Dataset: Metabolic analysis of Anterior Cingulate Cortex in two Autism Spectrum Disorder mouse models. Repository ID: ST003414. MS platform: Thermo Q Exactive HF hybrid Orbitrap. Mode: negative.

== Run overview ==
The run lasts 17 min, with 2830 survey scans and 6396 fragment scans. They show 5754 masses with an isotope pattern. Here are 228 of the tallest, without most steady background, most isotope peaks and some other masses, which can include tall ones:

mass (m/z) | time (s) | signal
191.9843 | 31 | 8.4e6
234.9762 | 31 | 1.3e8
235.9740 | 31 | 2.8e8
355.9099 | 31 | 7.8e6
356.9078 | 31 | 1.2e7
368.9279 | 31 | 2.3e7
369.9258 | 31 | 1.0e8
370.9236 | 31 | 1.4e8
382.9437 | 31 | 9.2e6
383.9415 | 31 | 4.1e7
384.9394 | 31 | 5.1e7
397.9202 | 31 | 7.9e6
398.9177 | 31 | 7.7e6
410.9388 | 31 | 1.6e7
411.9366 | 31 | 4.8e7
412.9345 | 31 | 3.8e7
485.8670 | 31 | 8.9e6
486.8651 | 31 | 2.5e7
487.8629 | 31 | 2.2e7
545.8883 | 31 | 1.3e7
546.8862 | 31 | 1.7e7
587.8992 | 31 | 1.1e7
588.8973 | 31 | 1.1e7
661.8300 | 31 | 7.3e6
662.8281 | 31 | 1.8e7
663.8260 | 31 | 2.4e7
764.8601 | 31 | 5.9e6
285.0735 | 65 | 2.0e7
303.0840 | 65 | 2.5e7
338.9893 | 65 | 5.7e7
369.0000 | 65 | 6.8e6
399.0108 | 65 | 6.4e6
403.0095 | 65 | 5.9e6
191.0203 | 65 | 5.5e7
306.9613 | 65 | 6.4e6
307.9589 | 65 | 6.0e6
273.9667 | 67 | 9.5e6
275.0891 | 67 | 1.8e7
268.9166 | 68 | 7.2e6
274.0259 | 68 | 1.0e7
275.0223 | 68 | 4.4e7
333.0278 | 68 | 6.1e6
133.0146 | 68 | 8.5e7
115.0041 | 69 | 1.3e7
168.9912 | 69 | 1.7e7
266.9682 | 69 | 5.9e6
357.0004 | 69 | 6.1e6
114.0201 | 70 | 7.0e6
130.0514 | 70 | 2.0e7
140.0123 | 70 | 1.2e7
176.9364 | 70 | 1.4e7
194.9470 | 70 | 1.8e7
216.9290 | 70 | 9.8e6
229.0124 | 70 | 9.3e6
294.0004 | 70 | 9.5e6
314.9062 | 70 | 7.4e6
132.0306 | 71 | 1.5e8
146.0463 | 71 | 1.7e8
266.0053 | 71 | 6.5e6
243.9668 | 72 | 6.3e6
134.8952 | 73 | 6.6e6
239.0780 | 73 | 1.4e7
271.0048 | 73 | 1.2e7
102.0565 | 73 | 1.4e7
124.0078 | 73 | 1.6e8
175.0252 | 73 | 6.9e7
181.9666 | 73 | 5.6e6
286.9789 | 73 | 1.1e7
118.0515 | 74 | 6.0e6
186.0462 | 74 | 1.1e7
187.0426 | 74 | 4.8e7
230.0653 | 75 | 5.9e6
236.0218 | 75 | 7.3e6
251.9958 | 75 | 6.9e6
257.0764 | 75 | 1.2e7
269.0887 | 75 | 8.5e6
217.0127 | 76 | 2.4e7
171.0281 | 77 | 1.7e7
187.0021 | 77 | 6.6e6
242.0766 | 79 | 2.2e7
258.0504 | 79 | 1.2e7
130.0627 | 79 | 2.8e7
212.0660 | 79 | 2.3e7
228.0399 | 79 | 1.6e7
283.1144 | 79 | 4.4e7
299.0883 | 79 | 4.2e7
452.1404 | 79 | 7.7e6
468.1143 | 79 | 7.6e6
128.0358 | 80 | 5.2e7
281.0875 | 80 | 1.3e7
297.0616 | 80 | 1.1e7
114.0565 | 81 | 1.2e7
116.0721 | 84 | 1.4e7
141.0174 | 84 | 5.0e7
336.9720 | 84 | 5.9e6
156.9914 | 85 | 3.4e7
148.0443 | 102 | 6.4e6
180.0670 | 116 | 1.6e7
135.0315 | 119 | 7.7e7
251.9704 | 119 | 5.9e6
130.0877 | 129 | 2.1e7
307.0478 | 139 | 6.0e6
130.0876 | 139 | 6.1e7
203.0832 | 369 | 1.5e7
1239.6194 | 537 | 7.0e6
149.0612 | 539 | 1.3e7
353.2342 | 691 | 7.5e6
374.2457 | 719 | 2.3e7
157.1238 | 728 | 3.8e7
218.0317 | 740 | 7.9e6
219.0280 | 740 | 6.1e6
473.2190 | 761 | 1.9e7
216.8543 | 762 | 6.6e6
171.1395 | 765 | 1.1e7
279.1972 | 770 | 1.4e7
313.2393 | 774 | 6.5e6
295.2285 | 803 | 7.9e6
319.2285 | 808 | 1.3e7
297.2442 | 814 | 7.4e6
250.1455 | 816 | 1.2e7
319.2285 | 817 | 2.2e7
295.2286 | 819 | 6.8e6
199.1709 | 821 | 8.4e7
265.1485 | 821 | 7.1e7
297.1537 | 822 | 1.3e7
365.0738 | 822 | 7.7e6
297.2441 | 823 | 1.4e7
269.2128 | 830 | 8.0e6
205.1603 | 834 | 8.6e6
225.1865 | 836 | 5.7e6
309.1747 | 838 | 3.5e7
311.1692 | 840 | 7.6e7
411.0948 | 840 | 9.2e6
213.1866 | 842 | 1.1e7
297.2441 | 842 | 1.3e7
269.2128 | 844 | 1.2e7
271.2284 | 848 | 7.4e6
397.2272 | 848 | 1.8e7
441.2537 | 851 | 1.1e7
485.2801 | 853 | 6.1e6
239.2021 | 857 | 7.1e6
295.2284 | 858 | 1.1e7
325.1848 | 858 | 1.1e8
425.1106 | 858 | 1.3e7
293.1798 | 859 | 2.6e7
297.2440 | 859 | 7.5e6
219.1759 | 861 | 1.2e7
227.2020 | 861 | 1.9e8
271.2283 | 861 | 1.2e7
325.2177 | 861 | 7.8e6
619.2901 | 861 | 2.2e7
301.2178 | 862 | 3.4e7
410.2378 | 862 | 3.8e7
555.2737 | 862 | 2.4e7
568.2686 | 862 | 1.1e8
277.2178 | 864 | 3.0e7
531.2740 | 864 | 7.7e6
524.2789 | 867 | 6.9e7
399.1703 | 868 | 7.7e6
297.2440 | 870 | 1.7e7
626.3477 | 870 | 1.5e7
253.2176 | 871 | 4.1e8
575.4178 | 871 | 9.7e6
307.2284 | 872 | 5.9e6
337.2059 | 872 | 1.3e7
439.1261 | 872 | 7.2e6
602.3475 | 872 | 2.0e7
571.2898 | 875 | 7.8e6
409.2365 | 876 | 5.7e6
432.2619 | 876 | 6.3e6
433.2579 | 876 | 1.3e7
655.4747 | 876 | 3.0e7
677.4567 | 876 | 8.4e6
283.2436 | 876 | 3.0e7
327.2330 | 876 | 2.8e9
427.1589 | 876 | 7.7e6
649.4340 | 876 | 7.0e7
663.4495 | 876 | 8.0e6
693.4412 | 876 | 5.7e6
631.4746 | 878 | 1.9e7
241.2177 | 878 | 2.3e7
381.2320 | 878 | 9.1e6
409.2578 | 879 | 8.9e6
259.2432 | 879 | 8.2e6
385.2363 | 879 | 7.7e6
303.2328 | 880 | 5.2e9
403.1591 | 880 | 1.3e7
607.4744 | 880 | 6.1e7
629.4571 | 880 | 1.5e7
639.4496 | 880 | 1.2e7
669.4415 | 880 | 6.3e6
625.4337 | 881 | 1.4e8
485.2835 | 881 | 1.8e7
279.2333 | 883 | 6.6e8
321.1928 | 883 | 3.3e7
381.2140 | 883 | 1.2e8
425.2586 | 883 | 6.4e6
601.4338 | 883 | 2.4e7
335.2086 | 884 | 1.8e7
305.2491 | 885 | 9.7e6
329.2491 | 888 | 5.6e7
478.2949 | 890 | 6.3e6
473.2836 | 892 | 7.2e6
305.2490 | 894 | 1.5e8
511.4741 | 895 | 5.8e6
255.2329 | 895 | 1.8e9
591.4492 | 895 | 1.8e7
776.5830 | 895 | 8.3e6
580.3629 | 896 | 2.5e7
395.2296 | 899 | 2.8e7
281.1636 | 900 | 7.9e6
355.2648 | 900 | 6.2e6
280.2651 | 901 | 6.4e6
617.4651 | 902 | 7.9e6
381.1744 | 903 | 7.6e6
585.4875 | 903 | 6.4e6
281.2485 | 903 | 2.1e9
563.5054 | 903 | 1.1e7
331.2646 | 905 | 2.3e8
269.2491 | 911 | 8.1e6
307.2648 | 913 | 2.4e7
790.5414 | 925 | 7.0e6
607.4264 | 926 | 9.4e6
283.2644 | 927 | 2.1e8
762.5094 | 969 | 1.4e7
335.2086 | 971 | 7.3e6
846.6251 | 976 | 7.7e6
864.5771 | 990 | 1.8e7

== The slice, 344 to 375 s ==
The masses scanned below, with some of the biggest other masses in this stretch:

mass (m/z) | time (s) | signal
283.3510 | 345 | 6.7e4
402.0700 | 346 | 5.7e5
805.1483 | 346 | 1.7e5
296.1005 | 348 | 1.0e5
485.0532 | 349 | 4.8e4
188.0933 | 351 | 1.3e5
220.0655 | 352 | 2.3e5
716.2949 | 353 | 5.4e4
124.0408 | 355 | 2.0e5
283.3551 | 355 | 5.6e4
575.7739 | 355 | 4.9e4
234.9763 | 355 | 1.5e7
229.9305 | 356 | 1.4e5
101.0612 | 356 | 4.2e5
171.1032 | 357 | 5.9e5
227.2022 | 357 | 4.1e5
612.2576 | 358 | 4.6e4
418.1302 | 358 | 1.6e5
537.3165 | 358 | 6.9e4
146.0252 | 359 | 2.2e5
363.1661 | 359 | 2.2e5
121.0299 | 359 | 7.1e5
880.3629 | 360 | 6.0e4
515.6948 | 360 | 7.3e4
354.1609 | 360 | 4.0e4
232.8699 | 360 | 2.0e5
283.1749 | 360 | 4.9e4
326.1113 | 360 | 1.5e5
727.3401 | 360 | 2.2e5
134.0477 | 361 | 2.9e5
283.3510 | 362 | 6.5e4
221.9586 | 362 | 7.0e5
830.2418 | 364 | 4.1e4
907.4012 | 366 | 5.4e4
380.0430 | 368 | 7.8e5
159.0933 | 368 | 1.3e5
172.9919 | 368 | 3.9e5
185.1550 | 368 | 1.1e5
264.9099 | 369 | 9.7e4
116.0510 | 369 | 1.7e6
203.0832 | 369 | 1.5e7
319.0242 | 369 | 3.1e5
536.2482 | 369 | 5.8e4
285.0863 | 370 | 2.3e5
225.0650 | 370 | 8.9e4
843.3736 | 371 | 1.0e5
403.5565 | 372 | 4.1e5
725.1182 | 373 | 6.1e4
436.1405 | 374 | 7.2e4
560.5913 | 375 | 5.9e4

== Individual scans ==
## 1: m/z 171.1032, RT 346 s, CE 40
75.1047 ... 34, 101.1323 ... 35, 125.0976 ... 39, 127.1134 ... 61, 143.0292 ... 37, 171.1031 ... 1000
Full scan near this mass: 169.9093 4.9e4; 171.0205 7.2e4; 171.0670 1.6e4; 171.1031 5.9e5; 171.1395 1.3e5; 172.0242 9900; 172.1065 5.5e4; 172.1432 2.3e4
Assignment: Composition C9H15O3-; not identified further.

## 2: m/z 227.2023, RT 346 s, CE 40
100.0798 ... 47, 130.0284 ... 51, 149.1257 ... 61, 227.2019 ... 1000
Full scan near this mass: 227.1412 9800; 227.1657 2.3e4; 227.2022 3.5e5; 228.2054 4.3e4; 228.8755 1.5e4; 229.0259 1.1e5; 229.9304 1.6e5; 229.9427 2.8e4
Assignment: Composition C14H27O2-; not identified further.

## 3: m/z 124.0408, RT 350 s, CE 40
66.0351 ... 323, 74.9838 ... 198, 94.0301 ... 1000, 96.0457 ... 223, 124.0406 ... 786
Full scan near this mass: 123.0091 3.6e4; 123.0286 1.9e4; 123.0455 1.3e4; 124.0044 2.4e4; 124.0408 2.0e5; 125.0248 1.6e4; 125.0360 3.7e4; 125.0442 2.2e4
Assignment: Composition C6H6NO2-; not identified further. (p = 1.00). Likely class: Organooxygen compounds.
Annotated peaks:
- m/z 66.0351 C4H4N- loss of C2H2O2
- m/z 94.0301 C5H4NO- loss of CH2O
- m/z 96.0457 C5H6NO- loss of CO
- m/z 124.0406 precursor

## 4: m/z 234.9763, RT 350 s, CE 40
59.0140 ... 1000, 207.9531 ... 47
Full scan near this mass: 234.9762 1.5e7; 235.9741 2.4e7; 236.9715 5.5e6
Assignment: Formula candidates: C6H4ClN2O6-, score 0.11. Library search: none.

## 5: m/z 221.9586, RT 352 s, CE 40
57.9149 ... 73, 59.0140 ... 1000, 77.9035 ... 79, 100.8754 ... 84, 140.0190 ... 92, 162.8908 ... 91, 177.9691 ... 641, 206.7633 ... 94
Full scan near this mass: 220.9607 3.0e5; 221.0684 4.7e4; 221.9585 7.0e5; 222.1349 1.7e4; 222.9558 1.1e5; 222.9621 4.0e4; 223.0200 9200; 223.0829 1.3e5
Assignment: Mass differences fit CO2 to 177.9691. No confident formula. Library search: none.

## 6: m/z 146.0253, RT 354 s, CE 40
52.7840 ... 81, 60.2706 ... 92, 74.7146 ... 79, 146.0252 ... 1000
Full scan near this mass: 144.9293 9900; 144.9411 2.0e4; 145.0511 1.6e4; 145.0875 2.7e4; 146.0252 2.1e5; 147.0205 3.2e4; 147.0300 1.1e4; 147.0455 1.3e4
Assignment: Composition C8H4NO2-; not identified further. This scan alone may not settle the call.

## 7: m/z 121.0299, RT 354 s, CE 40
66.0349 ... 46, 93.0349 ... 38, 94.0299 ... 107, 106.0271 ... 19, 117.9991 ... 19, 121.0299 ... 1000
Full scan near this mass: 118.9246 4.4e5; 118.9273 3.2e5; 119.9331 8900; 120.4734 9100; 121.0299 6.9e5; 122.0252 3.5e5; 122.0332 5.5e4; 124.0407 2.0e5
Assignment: Likely formula C7H6O2 ([M-H]-, ion C7H5O2-).

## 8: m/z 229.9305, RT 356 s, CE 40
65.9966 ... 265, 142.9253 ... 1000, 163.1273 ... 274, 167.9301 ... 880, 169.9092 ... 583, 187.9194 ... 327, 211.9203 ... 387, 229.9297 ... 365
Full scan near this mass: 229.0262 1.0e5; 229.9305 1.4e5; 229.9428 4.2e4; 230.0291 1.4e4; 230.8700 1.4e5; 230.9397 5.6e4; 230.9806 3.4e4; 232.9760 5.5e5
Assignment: Reads as inorganic or metal-containing ion. (p = 0.80)

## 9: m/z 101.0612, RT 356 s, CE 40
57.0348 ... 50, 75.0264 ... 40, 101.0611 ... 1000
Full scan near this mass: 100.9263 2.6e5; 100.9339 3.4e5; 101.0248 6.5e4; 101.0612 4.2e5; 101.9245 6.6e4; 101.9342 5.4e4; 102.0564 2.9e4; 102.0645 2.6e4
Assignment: Likely formula C5H10O2 ([M-H]-, ion C5H9O2-). This scan alone may not settle the call. (p = 0.71) The spectrum may be mixed.
Annotated peaks:
- m/z 57.0348 C3H5O- loss of C2H4O
- m/z 101.0611 precursor
Possible structures for C5H10O2 [M-H]- (probability):
- isovalerate, CC(C)CC(=O)O: 0.26
- Pivalic acid, CC(C)(C)C(=O)O: 0.07
- other: 0.67

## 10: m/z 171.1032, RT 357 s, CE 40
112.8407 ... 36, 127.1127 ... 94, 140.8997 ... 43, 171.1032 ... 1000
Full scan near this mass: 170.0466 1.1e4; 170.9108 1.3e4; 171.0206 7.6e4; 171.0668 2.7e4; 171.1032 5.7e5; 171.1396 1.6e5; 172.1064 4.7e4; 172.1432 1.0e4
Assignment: Composition C9H15O3-; not identified further. (p = 0.97).
Annotated peaks:
- m/z 127.1127 C8H15O- loss of CO2
- m/z 171.1032 precursor

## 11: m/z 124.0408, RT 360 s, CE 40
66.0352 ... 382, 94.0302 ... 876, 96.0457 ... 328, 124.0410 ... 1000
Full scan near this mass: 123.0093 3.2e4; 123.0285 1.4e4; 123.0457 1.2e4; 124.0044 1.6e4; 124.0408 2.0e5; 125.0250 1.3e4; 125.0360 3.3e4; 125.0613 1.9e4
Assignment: Composition C6H6NO2-; not identified further. (p = 1.00). Likely class: Organooxygen compounds.
Annotated peaks:
- m/z 66.0352 C4H4N- loss of C2H2O2
- m/z 94.0302 C5H4NO- loss of CH2O
- m/z 96.0457 C5H6NO- loss of CO
- m/z 124.0410 precursor

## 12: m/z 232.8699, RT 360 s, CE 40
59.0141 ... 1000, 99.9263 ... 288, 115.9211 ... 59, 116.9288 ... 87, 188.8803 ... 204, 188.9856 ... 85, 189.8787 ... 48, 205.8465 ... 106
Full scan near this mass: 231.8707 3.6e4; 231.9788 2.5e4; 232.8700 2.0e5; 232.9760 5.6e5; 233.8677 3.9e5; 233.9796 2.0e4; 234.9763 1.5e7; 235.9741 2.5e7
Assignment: Reads as inorganic or metal-containing ion. (p = 0.80) The spectrum may be mixed.

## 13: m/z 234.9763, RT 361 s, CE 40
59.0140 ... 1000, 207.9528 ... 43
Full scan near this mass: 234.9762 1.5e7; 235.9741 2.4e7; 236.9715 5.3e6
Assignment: Formula candidates: C6H4ClN2O6-, score 0.10. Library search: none.

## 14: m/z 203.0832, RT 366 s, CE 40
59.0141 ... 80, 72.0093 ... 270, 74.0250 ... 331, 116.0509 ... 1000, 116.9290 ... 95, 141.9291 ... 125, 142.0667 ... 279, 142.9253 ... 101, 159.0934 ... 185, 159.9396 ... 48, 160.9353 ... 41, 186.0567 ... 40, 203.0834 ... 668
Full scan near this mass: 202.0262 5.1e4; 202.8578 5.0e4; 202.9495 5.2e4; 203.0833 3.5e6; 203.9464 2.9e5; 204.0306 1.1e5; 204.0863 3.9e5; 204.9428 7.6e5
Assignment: Putatively Tryptophan (C11H12N2O2, [M-H]-): NC(Cc1c[nH]c2ccccc12)C(=O)O. Belongs to Indoles and derivatives.
Annotated peaks:
- m/z 72.0093 C2H2NO2-
- m/z 74.0250 C2H4NO2- glycinate
- m/z 116.0509 C8H6N- loss of C3H5NO2
- m/z 142.0667 C10H8N- loss of CH3NO2
- m/z 159.0934 C10H11N2- loss of CO2
- m/z 186.0567 C11H8NO2- loss of NH3
- m/z 203.0834 precursor

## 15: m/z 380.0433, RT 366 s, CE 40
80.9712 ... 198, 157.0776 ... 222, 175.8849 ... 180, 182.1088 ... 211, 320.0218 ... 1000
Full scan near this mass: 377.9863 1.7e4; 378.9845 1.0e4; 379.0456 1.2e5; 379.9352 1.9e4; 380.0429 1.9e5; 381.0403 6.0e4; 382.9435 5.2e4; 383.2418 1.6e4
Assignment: Mass differences fit C2H4O2 to 320.0218. No confident formula. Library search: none.

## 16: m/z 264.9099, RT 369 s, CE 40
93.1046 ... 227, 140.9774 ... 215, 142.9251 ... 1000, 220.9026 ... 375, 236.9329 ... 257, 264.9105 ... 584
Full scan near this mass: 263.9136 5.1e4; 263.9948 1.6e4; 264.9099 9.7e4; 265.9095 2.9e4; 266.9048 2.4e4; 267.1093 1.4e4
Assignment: Reads as inorganic or metal-containing ion. (p = 0.65)

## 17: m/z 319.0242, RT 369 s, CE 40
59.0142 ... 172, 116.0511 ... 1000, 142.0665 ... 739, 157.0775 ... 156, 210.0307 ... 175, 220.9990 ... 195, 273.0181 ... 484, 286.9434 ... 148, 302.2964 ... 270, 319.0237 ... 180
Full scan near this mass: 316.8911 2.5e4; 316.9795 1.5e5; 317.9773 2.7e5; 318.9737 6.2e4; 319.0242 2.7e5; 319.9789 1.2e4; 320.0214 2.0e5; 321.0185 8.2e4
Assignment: Mass differences fit CH2O2 to 273.0181. No confident formula. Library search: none.

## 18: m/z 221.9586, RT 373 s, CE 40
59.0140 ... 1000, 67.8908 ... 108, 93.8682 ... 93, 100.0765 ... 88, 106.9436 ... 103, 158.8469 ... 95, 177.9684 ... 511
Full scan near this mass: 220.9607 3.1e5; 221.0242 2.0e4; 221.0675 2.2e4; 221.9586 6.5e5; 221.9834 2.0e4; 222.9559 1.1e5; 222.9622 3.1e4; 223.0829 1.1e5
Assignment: Reads as inorganic or metal-containing ion. (p = 0.65)

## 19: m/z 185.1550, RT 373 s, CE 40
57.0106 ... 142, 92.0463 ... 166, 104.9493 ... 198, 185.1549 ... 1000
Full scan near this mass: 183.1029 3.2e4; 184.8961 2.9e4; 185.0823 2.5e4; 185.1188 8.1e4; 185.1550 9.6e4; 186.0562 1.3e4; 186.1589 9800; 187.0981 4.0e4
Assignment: Composition C11H21O2-; not identified further. The spectrum may be mixed.

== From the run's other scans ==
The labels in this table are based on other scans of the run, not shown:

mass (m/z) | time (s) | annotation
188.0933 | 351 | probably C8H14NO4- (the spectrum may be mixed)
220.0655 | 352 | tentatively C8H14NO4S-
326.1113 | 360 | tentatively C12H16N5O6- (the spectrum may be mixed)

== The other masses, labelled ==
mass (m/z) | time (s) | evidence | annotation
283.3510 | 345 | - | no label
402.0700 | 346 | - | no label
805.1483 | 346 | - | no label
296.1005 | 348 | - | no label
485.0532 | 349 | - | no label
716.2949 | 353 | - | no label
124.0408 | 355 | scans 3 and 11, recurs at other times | C6H6NO2- (perhaps background, or a peak's tail)
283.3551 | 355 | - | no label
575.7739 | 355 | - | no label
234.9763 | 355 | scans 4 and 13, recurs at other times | no label (perhaps background, or a peak's tail)
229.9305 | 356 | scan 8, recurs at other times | probably an inorganic or metal-containing ion (perhaps background, or a peak's tail)
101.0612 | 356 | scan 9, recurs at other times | probably C5H10O2 [M-H]- (the spectrum may be mixed) (perhaps background, or a peak's tail)
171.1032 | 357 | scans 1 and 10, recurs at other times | probably C9H15O3- (perhaps background, or a peak's tail)
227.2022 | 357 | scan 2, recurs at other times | probably C14H27O2- (perhaps background, or a peak's tail)
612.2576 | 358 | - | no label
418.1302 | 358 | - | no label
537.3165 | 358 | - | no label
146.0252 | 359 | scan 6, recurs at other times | probably C8H4NO2- (perhaps background, or a peak's tail)
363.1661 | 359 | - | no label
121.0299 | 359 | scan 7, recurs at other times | probably C7H6O2 [M-H]- (perhaps background, or a peak's tail)
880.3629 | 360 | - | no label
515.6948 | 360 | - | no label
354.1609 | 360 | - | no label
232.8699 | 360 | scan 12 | probably an inorganic or metal-containing ion
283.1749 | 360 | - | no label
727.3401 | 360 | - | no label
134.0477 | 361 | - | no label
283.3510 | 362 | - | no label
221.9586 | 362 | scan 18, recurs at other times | probably an inorganic or metal-containing ion (perhaps background, or a peak's tail)
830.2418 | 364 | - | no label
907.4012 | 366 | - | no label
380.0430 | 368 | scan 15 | no label
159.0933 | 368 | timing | probably an in-source fragment of the molecule that gives 203.0832 (putatively Tryptophan)
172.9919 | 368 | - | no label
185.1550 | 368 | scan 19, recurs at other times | probably C11H21O2- (the spectrum may be mixed) (perhaps background, or a peak's tail)
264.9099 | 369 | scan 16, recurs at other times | probably an inorganic or metal-containing ion (perhaps background, or a peak's tail)
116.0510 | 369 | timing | probably an in-source fragment of the molecule that gives 203.0832 (putatively Tryptophan)
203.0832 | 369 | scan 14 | putatively Tryptophan, C11H12N2O2 [M-H]-
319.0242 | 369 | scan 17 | no label
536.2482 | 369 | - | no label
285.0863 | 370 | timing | probably [M-H+CH3COONa]- of the molecule that gives 203.0832 (putatively Tryptophan)
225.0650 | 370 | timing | probably [M+Na-2H]- of the molecule that gives 203.0832 (putatively Tryptophan)
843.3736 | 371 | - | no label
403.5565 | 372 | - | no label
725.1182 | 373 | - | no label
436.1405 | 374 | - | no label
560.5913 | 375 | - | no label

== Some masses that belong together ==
- At 369 s, 5 masses probably come from one molecule, putatively Tryptophan (C11H12N2O2): 203.0832 [M-H]-, 225.0650 [M+Na-2H]-, 285.0863 [M-H+CH3COONa]-, 116.0510 fragment and 159.0933 fragment.